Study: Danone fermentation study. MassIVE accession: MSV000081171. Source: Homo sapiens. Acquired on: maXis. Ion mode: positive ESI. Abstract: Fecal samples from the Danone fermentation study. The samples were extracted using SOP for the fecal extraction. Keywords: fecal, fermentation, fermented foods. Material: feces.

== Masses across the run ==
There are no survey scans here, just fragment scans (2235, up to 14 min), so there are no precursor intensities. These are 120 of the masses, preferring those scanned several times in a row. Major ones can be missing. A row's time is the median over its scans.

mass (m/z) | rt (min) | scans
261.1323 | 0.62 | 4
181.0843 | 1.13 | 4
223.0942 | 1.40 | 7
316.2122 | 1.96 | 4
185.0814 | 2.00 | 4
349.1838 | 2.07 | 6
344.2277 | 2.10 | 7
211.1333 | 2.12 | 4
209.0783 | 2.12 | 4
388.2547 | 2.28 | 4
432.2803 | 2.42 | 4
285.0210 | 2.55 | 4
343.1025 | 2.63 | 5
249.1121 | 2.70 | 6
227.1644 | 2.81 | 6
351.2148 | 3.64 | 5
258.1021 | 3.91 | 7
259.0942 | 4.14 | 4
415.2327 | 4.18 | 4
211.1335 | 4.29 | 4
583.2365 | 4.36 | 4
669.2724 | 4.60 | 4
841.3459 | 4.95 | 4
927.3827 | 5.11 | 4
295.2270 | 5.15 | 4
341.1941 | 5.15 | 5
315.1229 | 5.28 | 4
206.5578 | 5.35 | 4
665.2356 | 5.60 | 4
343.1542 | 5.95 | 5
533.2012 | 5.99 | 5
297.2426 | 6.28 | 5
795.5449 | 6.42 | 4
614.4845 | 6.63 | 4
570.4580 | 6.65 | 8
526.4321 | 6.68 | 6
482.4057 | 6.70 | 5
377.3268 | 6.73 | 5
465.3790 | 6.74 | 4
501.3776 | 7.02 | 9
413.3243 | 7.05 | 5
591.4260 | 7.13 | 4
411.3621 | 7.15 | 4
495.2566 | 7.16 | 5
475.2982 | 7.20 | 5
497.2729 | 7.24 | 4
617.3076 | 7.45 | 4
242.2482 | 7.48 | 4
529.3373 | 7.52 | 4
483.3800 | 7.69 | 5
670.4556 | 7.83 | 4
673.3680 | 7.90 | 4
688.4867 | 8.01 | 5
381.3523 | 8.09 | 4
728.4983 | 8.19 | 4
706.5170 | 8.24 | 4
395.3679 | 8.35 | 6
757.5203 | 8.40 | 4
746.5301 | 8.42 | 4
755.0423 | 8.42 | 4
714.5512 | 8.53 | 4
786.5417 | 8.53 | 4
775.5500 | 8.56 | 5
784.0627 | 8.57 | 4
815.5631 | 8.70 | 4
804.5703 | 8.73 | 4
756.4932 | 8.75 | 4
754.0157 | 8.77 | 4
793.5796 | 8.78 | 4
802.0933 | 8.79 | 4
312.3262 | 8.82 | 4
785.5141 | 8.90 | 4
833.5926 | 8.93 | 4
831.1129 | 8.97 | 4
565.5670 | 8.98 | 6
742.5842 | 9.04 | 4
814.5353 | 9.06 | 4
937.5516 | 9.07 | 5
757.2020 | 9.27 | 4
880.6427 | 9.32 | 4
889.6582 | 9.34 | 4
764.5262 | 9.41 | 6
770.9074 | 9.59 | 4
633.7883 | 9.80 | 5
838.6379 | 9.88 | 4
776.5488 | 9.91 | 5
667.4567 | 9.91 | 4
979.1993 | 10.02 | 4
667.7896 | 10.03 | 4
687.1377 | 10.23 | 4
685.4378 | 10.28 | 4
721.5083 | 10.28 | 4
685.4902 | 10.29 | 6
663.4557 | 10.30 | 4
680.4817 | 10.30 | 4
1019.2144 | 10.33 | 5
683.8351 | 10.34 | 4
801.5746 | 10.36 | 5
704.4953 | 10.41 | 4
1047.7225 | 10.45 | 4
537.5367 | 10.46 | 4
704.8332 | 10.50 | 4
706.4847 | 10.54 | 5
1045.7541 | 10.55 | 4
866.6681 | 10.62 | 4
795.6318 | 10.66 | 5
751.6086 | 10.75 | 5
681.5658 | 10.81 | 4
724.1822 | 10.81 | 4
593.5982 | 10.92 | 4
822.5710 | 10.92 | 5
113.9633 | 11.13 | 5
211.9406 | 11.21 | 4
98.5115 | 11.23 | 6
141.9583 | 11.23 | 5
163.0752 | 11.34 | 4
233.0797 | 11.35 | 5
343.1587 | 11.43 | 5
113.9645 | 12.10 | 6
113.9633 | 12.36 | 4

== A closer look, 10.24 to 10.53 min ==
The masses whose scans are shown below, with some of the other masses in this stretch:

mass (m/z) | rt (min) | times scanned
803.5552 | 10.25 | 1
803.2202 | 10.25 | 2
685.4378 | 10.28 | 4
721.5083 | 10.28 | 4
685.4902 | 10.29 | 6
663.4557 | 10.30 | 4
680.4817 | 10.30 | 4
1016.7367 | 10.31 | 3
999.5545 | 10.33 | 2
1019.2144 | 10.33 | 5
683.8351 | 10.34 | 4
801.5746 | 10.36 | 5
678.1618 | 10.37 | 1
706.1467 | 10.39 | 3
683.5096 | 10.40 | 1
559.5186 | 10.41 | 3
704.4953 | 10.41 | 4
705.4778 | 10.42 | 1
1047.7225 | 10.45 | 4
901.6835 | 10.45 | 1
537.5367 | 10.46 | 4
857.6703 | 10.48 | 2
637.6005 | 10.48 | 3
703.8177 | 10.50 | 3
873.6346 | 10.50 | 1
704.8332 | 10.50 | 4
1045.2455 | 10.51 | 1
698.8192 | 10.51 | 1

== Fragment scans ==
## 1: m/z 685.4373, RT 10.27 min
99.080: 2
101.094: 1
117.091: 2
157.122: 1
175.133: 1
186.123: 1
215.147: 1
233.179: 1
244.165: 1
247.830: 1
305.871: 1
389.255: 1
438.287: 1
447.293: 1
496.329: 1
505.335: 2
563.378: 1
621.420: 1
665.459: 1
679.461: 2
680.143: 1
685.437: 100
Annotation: Ion formula probably C42H63NaO4P+. Another ion of the same compound would help confirm this.

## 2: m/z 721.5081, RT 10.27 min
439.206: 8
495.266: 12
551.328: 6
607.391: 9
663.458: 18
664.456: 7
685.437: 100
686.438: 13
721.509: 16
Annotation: Ion formula probably C44H70N2O4P+. Another ion of the same compound would help confirm this. Much of the strong signal is not assigned to this ion.

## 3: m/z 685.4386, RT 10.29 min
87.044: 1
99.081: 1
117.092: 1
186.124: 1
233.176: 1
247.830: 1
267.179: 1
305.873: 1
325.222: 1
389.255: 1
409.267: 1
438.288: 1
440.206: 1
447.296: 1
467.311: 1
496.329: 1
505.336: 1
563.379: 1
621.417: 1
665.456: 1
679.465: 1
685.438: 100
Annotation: Ion formula probably C42H63NaO4P+. Another ion of the same compound would help confirm this.

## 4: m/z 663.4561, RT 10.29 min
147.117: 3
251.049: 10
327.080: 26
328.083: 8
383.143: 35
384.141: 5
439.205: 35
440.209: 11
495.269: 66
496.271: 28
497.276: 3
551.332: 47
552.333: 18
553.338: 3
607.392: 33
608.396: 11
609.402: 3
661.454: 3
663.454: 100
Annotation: The ion is C42H64O4P+.

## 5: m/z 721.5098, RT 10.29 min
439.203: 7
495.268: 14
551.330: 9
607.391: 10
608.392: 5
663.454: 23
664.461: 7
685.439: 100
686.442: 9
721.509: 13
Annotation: Ion formula probably C44H70N2O4P+. Another ion of the same compound would help confirm this. Much of the strong signal is not assigned to this ion.

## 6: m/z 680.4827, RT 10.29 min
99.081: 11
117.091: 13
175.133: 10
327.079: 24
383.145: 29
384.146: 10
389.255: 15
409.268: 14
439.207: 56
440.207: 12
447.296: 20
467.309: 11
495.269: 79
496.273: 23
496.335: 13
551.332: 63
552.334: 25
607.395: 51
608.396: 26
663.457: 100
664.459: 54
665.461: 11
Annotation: Ion formula probably C42H67NO4P+. This scan alone may not settle the call.

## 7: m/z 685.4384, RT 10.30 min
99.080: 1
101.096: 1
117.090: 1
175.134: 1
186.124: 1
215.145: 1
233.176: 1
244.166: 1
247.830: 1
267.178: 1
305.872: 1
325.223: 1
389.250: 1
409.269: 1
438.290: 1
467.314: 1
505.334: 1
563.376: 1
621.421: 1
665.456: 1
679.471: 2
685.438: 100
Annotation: Ion formula probably C42H63NaO4P+. Another ion of the same compound would help confirm this.

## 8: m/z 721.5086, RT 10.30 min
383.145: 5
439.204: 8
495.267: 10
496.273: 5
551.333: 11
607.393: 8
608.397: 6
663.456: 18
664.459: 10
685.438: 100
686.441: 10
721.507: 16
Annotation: Ion formula probably C44H70N2O4P+. Another ion of the same compound would help confirm this. Much of the strong signal is not assigned to this ion.

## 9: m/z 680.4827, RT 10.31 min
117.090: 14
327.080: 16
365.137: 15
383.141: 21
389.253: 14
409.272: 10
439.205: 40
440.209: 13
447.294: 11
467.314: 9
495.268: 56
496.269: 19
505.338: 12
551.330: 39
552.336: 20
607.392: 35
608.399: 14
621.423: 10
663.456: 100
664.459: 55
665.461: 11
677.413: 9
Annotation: [M+NH4]+ of C42H63O4P, probably Tris(2,4-di-tert-butylphenyl)phosphate, CC(C)(C)c1ccc(OP(=O)(Oc2ccc(C(C)(C)C)cc2C(C)(C)C)Oc2ccc(C(C)(C)C)cc2C(C)(C)C)c(C(C)(C)C)c1. Class: Organic phosphoric acids and derivatives.
Annotated peaks:
- 383.141: C22H24O4P+
- 439.205: C26H32O4P+
- 495.268: C30H40O4P+
- 551.330: C34H48O4P+
- 552.336: C34H49O4P+•
- 607.392: C38H56O4P+ (loss of C4H11N)
- 663.456: C42H64O4P+ (loss of NH3)
- 664.459: C42H65O4P+•
Structure candidates for C42H63O4P [M+NH4]+, most likely first:
- Tris(2,4-di-tert-butylphenyl)phosphate, CC(C)(C)c1ccc(OP(=O)(Oc2ccc(C(C)(C)C)cc2C(C)(C)C)Oc2ccc(C(C)(C)C)cc2C(C)(C)C)c(C(C)(C)C)c1 (0.73)
- not listed (0.27)

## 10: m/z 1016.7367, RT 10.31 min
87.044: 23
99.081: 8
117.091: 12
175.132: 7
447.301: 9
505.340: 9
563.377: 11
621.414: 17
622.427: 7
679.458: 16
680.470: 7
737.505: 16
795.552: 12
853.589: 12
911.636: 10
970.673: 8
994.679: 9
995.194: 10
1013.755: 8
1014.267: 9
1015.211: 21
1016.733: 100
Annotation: By mass alone: 117.091 C6H13O2+, 99.081 C6H11O+, 87.044 C4H7O2+.

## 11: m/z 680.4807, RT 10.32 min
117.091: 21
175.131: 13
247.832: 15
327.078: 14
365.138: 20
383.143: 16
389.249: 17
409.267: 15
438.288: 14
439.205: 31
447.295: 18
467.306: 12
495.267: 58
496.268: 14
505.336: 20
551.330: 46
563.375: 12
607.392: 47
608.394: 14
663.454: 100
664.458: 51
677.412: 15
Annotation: [M+NH4]+ of C42H63O4P; best candidate, uncertain: Tris(2,4-di-tert-butylphenyl)phosphate, CC(C)(C)c1ccc(OP(=O)(Oc2ccc(C(C)(C)C)cc2C(C)(C)C)Oc2ccc(C(C)(C)C)cc2C(C)(C)C)c(C(C)(C)C)c1.
Annotated peaks:
- 438.288: C25H43O4P+•
- 439.205: C26H32O4P+
- 495.267: C30H40O4P+
- 551.330: C34H48O4P+
- 607.392: C38H56O4P+ (loss of C4H11N)
- 663.454: C42H64O4P+ (loss of NH3)
- 664.458: C42H65O4P+•
Structure candidates for C42H63O4P [M+NH4]+, most likely first:
- Tris(2,4-di-tert-butylphenyl)phosphate, CC(C)(C)c1ccc(OP(=O)(Oc2ccc(C(C)(C)C)cc2C(C)(C)C)Oc2ccc(C(C)(C)C)cc2C(C)(C)C)c(C(C)(C)C)c1 (0.68)
- not listed (0.32)

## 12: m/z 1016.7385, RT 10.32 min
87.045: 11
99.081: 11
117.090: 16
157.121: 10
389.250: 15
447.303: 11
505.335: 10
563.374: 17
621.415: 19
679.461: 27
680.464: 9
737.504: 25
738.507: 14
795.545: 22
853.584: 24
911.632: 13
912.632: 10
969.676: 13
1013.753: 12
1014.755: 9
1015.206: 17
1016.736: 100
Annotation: By mass alone: 99.081 C6H11O+, 87.045 C4H7O2+.

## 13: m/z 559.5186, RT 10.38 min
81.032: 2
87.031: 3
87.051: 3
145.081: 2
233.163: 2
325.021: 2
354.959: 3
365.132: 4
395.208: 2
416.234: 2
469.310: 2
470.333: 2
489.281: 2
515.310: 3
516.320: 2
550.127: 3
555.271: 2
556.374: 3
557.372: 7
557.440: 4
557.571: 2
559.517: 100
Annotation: The ion is C34H68N2NaO2+. Another ion of the same compound would help confirm this.

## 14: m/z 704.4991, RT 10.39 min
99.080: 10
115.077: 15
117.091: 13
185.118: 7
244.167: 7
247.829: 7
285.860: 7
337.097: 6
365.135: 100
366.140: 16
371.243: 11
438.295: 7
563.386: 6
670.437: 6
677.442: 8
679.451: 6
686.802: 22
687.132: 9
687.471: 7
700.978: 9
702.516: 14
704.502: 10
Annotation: Ranked ion formulas (unconfirmed): C43H66N3O5+, score 0.12. By mass alone: 117.091 C6H13O2+.

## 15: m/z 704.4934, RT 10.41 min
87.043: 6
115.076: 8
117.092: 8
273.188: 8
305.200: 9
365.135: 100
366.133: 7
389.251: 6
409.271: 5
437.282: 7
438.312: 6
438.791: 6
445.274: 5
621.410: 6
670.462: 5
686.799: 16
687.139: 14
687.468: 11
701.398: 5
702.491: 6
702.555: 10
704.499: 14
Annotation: Precursor loses NH3 to 687.468. By mass alone: 115.076 C6H11O2+, 87.043 C4H7O2+.

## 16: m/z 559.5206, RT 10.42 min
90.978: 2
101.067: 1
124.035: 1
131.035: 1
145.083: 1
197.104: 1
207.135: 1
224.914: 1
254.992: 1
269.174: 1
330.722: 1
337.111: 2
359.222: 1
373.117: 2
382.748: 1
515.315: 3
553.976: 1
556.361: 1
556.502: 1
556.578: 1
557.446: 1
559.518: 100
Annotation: The ion is C34H68N2NaO2+. Another ion of the same compound would help confirm this.

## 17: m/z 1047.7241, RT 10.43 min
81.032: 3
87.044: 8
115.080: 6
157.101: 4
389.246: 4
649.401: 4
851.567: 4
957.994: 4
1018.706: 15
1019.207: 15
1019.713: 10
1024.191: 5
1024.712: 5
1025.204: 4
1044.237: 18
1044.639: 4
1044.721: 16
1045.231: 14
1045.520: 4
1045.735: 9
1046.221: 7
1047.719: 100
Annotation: By mass alone: 157.101 C12H13+, 87.044 C4H7O2+.

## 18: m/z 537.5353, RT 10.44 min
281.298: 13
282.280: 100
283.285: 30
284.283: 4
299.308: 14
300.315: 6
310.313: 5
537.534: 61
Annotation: [M+H]+ of C34H68N2O2; a weak lead is N-[2-(hexadecanoylamino)ethyl]hexadecanamide, CCCCCCCCCCCCCCCC(=O)NCCNC(=O)CCCCCCCCCCCCCCC or something close to it.
Annotated peaks:
- 282.280: C18H36NO+
- 537.534: C34H69N2O2+ (precursor)

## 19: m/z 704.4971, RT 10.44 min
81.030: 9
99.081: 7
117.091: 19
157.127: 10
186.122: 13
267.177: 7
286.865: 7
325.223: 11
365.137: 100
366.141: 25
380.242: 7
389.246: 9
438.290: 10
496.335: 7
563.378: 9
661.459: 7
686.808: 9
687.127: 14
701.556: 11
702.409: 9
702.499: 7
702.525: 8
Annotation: By mass alone: 117.091 C6H13O2+, 99.081 C6H11O+.

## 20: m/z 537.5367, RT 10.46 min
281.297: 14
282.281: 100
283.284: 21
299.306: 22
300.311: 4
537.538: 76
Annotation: The ion is C34H69N2O2+. This scan alone may not settle the call.

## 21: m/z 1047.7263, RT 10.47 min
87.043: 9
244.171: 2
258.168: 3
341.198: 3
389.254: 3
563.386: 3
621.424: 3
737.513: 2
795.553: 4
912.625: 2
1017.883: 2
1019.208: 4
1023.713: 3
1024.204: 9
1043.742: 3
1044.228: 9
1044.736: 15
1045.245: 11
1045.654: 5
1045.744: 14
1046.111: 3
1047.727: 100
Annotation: By mass alone: 87.043 C4H7O2+.

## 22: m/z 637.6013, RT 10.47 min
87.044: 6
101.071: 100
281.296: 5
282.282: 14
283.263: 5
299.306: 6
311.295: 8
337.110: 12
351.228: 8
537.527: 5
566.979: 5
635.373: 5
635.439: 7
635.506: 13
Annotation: Reads as inorganic or metal-containing ion. This scan alone may not settle the call.

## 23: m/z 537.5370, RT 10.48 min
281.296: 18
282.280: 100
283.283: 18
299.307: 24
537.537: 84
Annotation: [M+H]+ of C34H68N2O2; a weak lead is N-[2-(hexadecanoylamino)ethyl]hexadecanamide, CCCCCCCCCCCCCCCC(=O)NCCNC(=O)CCCCCCCCCCCCCCC or something close to it. Class: Fatty Acyls.
Annotated peaks:
- 281.296: C18H37N2+
- 282.280: C18H36NO+
- 537.537: C34H69N2O2+ (precursor)

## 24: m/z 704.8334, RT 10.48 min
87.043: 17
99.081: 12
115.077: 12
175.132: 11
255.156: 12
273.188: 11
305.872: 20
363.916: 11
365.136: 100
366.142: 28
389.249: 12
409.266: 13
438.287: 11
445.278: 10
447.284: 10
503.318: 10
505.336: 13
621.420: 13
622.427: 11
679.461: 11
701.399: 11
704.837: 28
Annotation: By mass alone: 99.081 C6H11O+, 87.043 C4H7O2+.

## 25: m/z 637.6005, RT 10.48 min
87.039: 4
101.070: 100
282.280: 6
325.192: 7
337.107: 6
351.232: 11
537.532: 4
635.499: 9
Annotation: Reads as inorganic or metal-containing ion. This scan alone may not settle the call.

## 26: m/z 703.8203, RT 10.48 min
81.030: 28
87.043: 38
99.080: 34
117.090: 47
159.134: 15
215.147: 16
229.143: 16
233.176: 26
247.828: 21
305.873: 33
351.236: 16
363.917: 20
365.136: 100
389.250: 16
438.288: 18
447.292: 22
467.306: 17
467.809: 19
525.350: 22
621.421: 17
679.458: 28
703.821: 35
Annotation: By mass alone: 99.080 C6H11O+, 87.043 C4H7O2+.

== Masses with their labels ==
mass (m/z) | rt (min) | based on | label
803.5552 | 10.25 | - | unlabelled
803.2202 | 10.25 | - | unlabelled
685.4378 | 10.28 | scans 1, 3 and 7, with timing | probably [M+Na]+ of the molecule that gives 680.4817 (likely Tris(2,4-di-tert-butylphenyl)phosphate), usually a lab contaminant
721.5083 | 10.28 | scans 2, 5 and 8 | tentatively C44H70N2O4P+ (the spectrum may be mixed)
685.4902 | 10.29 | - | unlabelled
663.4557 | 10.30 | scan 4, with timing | probably [M+H]+ of the molecule that gives 680.4817 (likely Tris(2,4-di-tert-butylphenyl)phosphate), usually a lab contaminant
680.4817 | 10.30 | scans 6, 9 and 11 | likely Tris(2,4-di-tert-butylphenyl)phosphate, C42H63O4P [M+NH4]+, usually a lab contaminant
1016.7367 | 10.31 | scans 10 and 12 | unlabelled
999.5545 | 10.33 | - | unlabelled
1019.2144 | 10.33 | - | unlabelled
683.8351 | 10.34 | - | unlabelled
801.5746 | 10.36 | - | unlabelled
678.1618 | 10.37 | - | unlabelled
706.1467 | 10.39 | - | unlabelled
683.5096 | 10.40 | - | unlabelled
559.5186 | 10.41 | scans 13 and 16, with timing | probably [M+Na]+ of the molecule that gives 537.5367 (tentatively N-[2-(hexadecanoylamino)ethyl]hexadecanamide or an isomer), usually a lab contaminant
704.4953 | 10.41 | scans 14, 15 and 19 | unlabelled
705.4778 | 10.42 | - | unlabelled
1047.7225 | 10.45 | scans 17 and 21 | unlabelled
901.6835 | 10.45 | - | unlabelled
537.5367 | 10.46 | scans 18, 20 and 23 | tentatively N-[2-(hexadecanoylamino)ethyl]hexadecanamide or an isomer, C34H68N2O2 [M+H]+, usually a lab contaminant
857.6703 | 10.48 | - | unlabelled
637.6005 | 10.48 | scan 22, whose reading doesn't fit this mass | unlabelled
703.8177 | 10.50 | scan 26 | unlabelled
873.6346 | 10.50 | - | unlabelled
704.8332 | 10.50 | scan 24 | unlabelled
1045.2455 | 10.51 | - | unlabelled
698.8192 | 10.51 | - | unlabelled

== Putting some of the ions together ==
- At 10.30 min, 3 masses probably come from one molecule, likely Tris(2,4-di-tert-butylphenyl)phosphate (C42H63O4P), usually a lab contaminant: 680.4817 [M+NH4]+, 663.4557 [M+H]+ and 685.4378 [M+Na]+.
- At 10.46 min, 2 masses probably come from one molecule, tentatively N-[2-(hexadecanoylamino)ethyl]hexadecanamide or an isomer (C34H68N2O2), usually a lab contaminant: 537.5367 [M+H]+ and 559.5186 [M+Na]+.